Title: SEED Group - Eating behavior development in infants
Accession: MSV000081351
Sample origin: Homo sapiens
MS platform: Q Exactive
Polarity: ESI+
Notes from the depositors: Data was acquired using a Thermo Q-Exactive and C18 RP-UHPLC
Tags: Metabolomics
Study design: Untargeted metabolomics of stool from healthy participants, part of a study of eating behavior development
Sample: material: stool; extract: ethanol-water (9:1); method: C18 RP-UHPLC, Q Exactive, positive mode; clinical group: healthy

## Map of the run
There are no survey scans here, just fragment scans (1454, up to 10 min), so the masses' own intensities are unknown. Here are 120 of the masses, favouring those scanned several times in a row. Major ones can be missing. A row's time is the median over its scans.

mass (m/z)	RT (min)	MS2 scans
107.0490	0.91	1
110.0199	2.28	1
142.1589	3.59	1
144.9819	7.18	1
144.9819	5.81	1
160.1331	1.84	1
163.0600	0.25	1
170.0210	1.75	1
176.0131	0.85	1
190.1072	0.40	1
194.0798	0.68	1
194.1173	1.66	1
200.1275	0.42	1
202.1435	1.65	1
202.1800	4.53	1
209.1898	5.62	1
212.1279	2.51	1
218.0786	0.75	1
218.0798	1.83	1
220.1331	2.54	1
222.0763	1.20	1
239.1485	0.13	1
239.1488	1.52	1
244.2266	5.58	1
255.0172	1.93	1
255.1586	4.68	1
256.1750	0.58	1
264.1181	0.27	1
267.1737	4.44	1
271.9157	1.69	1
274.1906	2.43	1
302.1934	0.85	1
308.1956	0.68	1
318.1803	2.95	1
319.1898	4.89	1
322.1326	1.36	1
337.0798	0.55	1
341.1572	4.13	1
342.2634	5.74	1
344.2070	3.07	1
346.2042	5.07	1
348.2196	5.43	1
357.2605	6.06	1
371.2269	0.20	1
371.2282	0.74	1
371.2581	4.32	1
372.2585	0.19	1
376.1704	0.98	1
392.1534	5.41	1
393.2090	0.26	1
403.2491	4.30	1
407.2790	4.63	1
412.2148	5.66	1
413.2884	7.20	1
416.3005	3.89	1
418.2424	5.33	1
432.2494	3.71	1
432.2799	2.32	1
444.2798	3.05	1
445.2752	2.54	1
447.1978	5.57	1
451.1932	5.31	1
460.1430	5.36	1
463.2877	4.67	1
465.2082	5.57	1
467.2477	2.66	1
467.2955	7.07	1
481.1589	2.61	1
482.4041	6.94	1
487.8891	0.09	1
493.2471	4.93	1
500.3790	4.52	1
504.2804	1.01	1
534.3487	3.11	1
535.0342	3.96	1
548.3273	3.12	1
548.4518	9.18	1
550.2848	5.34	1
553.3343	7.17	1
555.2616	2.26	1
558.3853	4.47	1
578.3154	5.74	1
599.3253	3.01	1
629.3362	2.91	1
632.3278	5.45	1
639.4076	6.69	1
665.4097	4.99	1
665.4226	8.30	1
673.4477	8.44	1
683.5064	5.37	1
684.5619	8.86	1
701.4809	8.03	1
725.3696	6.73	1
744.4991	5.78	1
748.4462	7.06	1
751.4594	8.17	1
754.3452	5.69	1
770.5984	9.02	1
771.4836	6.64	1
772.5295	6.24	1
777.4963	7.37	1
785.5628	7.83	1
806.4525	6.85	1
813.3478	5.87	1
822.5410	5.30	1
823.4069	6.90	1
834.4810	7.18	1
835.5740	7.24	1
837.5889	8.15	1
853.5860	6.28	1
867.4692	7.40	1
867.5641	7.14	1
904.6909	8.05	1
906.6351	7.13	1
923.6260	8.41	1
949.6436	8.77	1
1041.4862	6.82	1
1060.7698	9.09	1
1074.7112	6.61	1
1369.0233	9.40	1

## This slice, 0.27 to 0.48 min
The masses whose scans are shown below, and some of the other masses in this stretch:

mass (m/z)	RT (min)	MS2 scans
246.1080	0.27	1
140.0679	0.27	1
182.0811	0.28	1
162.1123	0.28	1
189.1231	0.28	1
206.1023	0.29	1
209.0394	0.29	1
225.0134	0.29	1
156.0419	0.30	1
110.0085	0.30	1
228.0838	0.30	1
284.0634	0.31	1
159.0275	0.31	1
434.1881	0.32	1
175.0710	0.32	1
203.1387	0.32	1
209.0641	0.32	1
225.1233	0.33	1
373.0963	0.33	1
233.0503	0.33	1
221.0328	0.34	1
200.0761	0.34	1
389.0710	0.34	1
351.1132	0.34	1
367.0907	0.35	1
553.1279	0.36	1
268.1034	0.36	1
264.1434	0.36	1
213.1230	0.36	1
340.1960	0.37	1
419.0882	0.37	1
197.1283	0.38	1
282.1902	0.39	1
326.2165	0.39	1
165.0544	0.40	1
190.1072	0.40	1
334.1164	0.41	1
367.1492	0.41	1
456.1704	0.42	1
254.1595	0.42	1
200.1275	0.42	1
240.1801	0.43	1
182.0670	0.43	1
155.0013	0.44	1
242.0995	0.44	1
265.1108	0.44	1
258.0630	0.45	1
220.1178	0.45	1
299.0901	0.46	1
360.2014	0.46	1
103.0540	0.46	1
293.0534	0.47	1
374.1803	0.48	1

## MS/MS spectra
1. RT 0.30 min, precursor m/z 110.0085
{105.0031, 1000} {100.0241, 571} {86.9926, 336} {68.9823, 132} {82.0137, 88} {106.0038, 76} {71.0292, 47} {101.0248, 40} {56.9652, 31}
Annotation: Probably not a sample metabolite as such: magnesium adduct ion, MgC3H4NO2+.

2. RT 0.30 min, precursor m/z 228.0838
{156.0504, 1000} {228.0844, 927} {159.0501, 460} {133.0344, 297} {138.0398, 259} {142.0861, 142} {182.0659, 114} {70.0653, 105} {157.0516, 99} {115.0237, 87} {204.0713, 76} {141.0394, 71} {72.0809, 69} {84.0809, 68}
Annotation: Ion formula C8H15NNaO5+; adduct and structure open. Another ion of the same compound would help confirm this.

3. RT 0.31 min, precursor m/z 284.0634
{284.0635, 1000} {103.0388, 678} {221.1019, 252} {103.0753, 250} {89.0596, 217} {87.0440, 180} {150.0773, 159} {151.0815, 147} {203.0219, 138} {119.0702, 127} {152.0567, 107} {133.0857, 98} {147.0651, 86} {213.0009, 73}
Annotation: Low-mass fragments fit 150.0773 C6H8N5+, 119.0702 C5H11O3+, 103.0753 C5H11O2+, 103.0388 C4H7O3+, 89.0596 C4H9O2+, 87.0440 C4H7O2+. Often a marker: 89.0596 (polyethylene glycol unit); isomers are possible. Formula: undetermined. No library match.

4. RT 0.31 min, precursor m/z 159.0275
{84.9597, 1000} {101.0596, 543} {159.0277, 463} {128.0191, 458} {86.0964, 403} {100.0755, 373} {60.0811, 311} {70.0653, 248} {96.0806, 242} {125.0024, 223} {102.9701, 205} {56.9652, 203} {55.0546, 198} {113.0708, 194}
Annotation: Ion formula probably C5H4N4NaO+. Another ion of the same compound would help confirm this. Much of the strong signal is not assigned to this ion.

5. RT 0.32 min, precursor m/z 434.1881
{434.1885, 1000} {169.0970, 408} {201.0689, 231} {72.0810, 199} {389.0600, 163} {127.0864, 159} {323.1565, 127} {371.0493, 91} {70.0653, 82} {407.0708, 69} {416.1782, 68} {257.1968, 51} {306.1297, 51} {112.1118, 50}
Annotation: C17H32N5O4S2+; most likely C17H31N5O4S2 as [M+H]+. No structure assigned.
Annotated peaks:
- 434.1885: C17H32N5O4S2+ precursor
- 416.1782: C17H30N5O3S2+ (H2O lost)
- 323.1565: C12H27N4O2S2+
- 306.1297: C12H24N3O2S2+
- 257.1968: C12H25N4O2+
- 169.0970: C8H13N2O2+
- 127.0864: C6H11N2O+
- 112.1118: C7H14N+
- 72.0810: C4H10N+
- 70.0653: C4H8N+

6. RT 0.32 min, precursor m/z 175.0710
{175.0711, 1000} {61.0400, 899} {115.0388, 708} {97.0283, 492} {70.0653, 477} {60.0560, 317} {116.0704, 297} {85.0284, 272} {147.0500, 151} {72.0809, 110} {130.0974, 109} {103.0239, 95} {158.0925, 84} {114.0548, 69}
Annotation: Ion formula C6H11N2O4+; adduct and structure open.
Annotated peaks:
- 175.0711: C6H11N2O4+ precursor
- 116.0704: C5H10NO2+ (CHNO2 lost)
- 115.0388: C5H7O3+ (CH4N2O lost)
- 114.0548: C5H8NO2+ (CH3NO2 lost)
- 97.0283: C5H5O2+ (CH6N2O2 lost)
- 85.0284: C4H5O2+ (C2H6N2O2 lost)
- 72.0809: C4H10N+
- 70.0653: C4H8N+
Chance of each structure:
- [(3R,4S,5R)-3,4-dihydroxy-5-(hydroxymethyl)oxolan-2-yl]urea, NC(=O)NC1OC(CO)C(O)C1O as [M+H-H2O]+ 0.18
- NC1=NC2OC(CO)C(O)C2O1 as [M+H]+ 0.16
- NC1=NC2OCC(O)(CO)C2O1 as [M+H]+ 0.08
- NC1=NC2OCC(O)C(O)C2O1 as [M+H]+ 0.05
- not listed 0.53

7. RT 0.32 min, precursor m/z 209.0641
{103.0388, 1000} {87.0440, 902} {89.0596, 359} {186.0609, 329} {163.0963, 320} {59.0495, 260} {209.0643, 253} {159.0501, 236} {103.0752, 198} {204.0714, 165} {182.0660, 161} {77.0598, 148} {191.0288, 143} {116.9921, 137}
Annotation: Low-mass fragments fit 103.0752 C5H11O2+, 103.0388 C4H7O3+, 89.0596 C4H9O2+, 87.0440 C4H7O2+, 77.0598 C3H9O2+, 59.0495 C3H7O+. Often a marker: 89.0596 (polyethylene glycol unit); isomers are possible. Formula: undetermined. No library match.

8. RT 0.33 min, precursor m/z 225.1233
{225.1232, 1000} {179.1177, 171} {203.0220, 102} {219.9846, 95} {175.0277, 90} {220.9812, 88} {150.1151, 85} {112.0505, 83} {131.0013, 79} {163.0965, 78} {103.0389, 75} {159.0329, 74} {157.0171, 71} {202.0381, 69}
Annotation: Ion formula probably C11H17N2O3+.

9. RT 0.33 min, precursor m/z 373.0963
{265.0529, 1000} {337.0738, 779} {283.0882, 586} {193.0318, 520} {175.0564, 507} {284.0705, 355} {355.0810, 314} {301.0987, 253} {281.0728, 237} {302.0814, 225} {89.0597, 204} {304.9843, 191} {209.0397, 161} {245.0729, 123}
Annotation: Low-mass fragments fit 89.0597 C4H9O2+. Often a marker: 89.0597 (polyethylene glycol unit); isomers are possible. Formula: undetermined. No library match.

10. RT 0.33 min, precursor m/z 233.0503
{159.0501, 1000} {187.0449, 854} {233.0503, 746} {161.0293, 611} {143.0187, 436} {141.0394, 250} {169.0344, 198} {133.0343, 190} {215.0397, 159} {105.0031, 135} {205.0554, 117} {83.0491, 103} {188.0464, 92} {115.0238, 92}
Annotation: Precursor loses H2O to 215.0397, CH2O2 to 187.0449, CH2O2 + H2O to 169.0344, C2H2O3 to 159.0501. Formula: undetermined. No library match.

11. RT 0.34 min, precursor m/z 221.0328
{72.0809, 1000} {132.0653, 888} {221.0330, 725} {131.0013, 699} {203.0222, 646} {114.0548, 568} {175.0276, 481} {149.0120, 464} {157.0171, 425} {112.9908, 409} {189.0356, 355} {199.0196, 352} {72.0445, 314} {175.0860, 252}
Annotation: Precursor loses H2O to 203.0222, CH2O2 to 175.0276, CH2O2 + H2O to 157.0171. Low-mass fragments fit 132.0653 C5H10NO3+, 114.0548 C5H8NO2+, 72.0809 C4H10N+, 72.0445 C3H6NO+. Formula: undetermined. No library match.

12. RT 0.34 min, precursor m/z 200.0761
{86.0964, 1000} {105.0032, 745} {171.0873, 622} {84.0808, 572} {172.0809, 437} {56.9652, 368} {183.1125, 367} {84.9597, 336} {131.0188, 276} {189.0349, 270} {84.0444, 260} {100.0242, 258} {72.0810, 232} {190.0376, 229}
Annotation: Precursor loses CO to 172.0809. Low-mass fragments fit 72.0810 C4H10N+. Formula: undetermined. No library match.

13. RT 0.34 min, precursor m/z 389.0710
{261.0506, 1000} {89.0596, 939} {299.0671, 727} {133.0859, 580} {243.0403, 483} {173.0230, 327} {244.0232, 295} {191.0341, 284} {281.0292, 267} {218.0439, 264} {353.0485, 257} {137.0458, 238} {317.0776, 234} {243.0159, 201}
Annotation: Low-mass fragments fit 137.0458 C5H5N4O+, 89.0596 C4H9O2+. Often a marker: 89.0596 (polyethylene glycol unit); isomers are possible. Formula: undetermined. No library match.

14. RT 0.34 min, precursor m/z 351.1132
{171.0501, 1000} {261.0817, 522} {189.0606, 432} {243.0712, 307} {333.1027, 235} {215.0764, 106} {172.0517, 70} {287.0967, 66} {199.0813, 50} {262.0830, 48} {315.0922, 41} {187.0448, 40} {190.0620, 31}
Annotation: Precursor loses H2O to 333.1027, C6H10O5 to 189.0606, C6H12O6 to 171.0501. Formula: undetermined. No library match.

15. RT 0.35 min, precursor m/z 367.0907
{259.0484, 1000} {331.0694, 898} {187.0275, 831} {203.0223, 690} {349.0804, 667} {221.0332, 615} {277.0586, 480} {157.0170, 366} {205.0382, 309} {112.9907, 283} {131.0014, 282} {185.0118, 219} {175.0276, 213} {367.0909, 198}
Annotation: Precursor loses H2O to 349.0804, 2 H2O to 331.0694, C6H10O4 to 221.0332, C6H12O6 to 187.0275. Formula candidates: C11H19N4O8S+, score 0.10. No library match.

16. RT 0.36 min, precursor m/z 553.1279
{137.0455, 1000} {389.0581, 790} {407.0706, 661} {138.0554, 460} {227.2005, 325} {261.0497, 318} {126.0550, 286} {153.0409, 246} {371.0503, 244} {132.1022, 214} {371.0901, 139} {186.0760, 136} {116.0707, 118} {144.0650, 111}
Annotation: Precursor loses C6H10O4 to 407.0706. Low-mass fragments fit 144.0650 C6H10NO3+, 138.0554 C7H8NO2+, 137.0455 C5H5N4O+, 132.1022 C6H14NO2+, 126.0550 C6H8NO2+, 116.0707 C5H10NO2+. Formula: undetermined. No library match.

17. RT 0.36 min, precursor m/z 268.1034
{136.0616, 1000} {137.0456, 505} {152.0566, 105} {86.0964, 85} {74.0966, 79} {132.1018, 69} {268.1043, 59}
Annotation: [M+H]+ of C10H13N5O4, probably Adenosine, Nc1ncnc2c1ncn2C1OC(CO)C(O)C1O.
Annotated peaks:
- 268.1043: C10H14N5O4+ precursor
- 152.0566: C5H6N5O+
- 137.0456: C5H5N4O+
- 136.0616: C5H6N5+ protonated adenine
Chance of each structure for C10H13N5O4 [M+H]+:
- Adenosine, Nc1ncnc2c1ncn2C1OC(CO)C(O)C1O 0.79
- not listed 0.21

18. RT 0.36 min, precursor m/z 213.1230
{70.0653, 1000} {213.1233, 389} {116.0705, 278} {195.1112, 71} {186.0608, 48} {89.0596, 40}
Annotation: Likely Pro-Pro, O=C(O)C1CCCN1C(=O)C1CCCN1 or a close isomer (C10H16N2O3, [M+H]+).
Annotated peaks:
- 213.1233: C10H17N2O3+ precursor
- 116.0705: C5H10NO2+ (C5H7NO lost)
- 70.0653: C4H8N+

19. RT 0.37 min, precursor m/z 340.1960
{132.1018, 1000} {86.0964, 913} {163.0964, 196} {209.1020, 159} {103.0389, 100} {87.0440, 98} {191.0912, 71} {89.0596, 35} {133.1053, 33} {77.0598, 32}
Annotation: Ion formula probably C14H30NO8+.
Annotated peaks:
- 209.1020: C8H17O6+
- 191.0912: C8H15O5+
- 163.0964: C7H15O4+
- 132.1018: C6H14NO2+
- 103.0389: C4H7O3+
- 87.0440: C4H7O2+
- 86.0964: C5H12N+

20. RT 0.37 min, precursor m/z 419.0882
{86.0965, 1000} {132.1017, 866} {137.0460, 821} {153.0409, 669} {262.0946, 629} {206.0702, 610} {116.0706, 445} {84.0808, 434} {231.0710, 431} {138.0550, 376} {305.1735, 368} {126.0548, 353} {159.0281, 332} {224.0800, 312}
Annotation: Low-mass fragments fit 138.0550 C7H8NO2+, 132.1017 C6H14NO2+, 126.0548 C6H8NO2+, 116.0706 C5H10NO2+, 86.0965 C5H12N+, 84.0808 C5H10N+. Often a marker: 86.0965 (leucine or isoleucine immonium), 84.0808 (lysine or pipecolate immonium); isomers are possible. Formula: undetermined. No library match.

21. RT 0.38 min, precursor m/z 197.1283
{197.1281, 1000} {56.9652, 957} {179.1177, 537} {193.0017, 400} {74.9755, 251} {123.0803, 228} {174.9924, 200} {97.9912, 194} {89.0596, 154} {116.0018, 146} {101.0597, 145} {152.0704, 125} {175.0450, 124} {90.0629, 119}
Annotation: Ion formula probably C10H17N2O2+.

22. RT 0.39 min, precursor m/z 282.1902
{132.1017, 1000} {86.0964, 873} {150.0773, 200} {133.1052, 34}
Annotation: C12H28NO6+; most likely C12H27NO6 as [M+H]+. No structure assigned.
Annotated peaks:
- 132.1017: C6H14NO2+
- 86.0964: C5H12N+
Chance of each structure for C12H27NO6 [M+H]+:
- OCCOCCOCCOCCN(CCO)CCO 0.19
- OCCOCCNCCOCCOCCOCCO 0.07
- not listed 0.74

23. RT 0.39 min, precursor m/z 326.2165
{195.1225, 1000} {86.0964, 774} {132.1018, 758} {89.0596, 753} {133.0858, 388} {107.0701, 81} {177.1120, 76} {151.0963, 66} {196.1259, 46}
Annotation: Ion formula probably C14H32NO7+. Another ion of the same compound would help confirm this.
Annotated peaks:
- 195.1225: C8H19O5+
- 177.1120: C8H17O4+
- 151.0963: C6H15O4+
- 132.1018: C6H14NO2+
- 107.0701: C4H11O3+
- 89.0596: C4H9O2+
- 86.0964: C5H12N+

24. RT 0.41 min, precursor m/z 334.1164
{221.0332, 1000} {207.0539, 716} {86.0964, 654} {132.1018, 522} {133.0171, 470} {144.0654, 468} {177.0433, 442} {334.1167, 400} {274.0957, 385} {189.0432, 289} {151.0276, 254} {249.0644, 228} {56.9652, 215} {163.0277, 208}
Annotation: Precursor loses C2H4O2 to 274.0957. Low-mass fragments fit 144.0654 C6H10NO3+, 132.1018 C6H14NO2+, 86.0964 C5H12N+. Often a marker: 86.0964 (leucine or isoleucine immonium); isomers are possible. Formula: undetermined. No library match.

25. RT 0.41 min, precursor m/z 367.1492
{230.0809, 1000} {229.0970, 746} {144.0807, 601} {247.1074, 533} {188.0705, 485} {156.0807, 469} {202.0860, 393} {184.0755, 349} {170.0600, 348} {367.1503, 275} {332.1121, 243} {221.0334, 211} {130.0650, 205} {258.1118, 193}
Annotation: Precursor loses H2O + NH3 to 332.1121. Formula candidates: C17H23N2O7+, score 0.92. The first would be C17H22N2O7 as [M+H]+. If C17H23N2O7+: fragment formulas: 332.1121 C17H18NO6+, 258.1118 C15H16NO3+, 247.1074 C13H15N2O3+, 230.0809 C13H12NO3+, 229.0970 C13H13N2O2+, 202.0860 C12H12NO2+, 188.0705 C11H10NO2+, 184.0755 C12H10NO+, 170.0600 C11H8NO+, 156.0807 C11H10N+, 144.0807 C10H10N+, 130.0650 C9H8N+. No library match.

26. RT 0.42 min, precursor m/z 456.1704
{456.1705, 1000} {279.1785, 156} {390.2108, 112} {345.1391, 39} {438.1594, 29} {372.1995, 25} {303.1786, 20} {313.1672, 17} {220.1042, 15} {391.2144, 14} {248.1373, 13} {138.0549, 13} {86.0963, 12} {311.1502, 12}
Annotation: Ion formula probably C17H30NO13+. This scan alone may not settle the call.

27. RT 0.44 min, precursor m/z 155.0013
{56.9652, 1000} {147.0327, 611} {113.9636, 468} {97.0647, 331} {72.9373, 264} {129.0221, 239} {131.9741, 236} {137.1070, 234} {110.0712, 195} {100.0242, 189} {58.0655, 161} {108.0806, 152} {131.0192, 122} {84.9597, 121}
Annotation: Formula: undetermined. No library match.

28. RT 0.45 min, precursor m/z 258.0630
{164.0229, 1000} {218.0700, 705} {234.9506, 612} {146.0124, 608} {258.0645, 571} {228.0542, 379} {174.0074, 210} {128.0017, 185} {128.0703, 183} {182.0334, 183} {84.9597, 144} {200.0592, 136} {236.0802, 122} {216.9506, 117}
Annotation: Probably not a sample metabolite as such: calcium adduct ion, CaC9H16NO5+.

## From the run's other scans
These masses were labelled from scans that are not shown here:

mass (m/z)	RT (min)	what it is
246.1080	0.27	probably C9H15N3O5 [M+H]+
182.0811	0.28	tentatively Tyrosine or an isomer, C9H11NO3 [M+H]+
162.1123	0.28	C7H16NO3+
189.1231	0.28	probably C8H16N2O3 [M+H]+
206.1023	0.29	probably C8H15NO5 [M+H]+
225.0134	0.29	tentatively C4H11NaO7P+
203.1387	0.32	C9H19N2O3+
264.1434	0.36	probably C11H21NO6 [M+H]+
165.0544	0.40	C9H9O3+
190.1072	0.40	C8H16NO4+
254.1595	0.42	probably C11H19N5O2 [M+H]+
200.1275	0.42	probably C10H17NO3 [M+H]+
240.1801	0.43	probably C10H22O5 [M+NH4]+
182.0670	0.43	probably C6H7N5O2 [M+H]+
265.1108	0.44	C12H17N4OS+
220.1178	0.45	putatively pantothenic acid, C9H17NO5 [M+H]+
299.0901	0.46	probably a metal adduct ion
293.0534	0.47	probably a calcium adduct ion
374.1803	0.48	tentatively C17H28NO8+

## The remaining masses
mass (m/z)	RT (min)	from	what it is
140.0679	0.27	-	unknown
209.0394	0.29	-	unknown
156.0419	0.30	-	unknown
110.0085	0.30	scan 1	probably a magnesium adduct ion
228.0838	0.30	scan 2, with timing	probably [M+Na]+ of the molecule that gives 206.1023 (C8H15NO5)
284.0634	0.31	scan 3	unknown
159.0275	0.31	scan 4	tentatively C5H4N4NaO+ (the spectrum may be mixed)
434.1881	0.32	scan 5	probably C17H31N5O4S2 [M+H]+
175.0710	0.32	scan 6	C6H11N2O4+
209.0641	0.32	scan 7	unknown
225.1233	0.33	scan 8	tentatively C11H17N2O3+
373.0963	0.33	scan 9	unknown
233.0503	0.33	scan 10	unknown
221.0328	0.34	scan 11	unknown
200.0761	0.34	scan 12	unknown
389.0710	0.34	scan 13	unknown
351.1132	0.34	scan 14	unknown
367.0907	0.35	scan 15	unknown
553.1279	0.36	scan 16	unknown
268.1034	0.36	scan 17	likely Adenosine, C10H13N5O4 [M+H]+
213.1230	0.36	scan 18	likely Pro-Pro or an isomer, C10H16N2O3 [M+H]+
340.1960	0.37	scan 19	tentatively C14H30NO8+
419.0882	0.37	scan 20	unknown
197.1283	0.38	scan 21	tentatively C10H17N2O2+
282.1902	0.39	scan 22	probably C12H27NO6 [M+H]+
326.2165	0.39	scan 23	tentatively C14H32NO7+
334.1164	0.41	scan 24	unknown
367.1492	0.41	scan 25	unknown
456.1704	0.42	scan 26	tentatively C17H30NO13+
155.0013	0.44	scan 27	unknown
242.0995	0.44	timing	probably [M+Na]+ of the molecule that gives 220.1178 (putatively pantothenic acid)
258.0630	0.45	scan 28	probably a calcium adduct ion
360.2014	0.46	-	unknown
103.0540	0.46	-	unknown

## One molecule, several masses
- At 0.29 min, 2 masses probably come from one molecule, C8H15NO5: 206.1023 [M+H]+ and 228.0838 [M+Na]+.
- At 0.45 min, 2 masses probably come from one molecule, putatively pantothenic acid (C9H17NO5): 220.1178 [M+H]+ and 242.0995 [M+Na]+.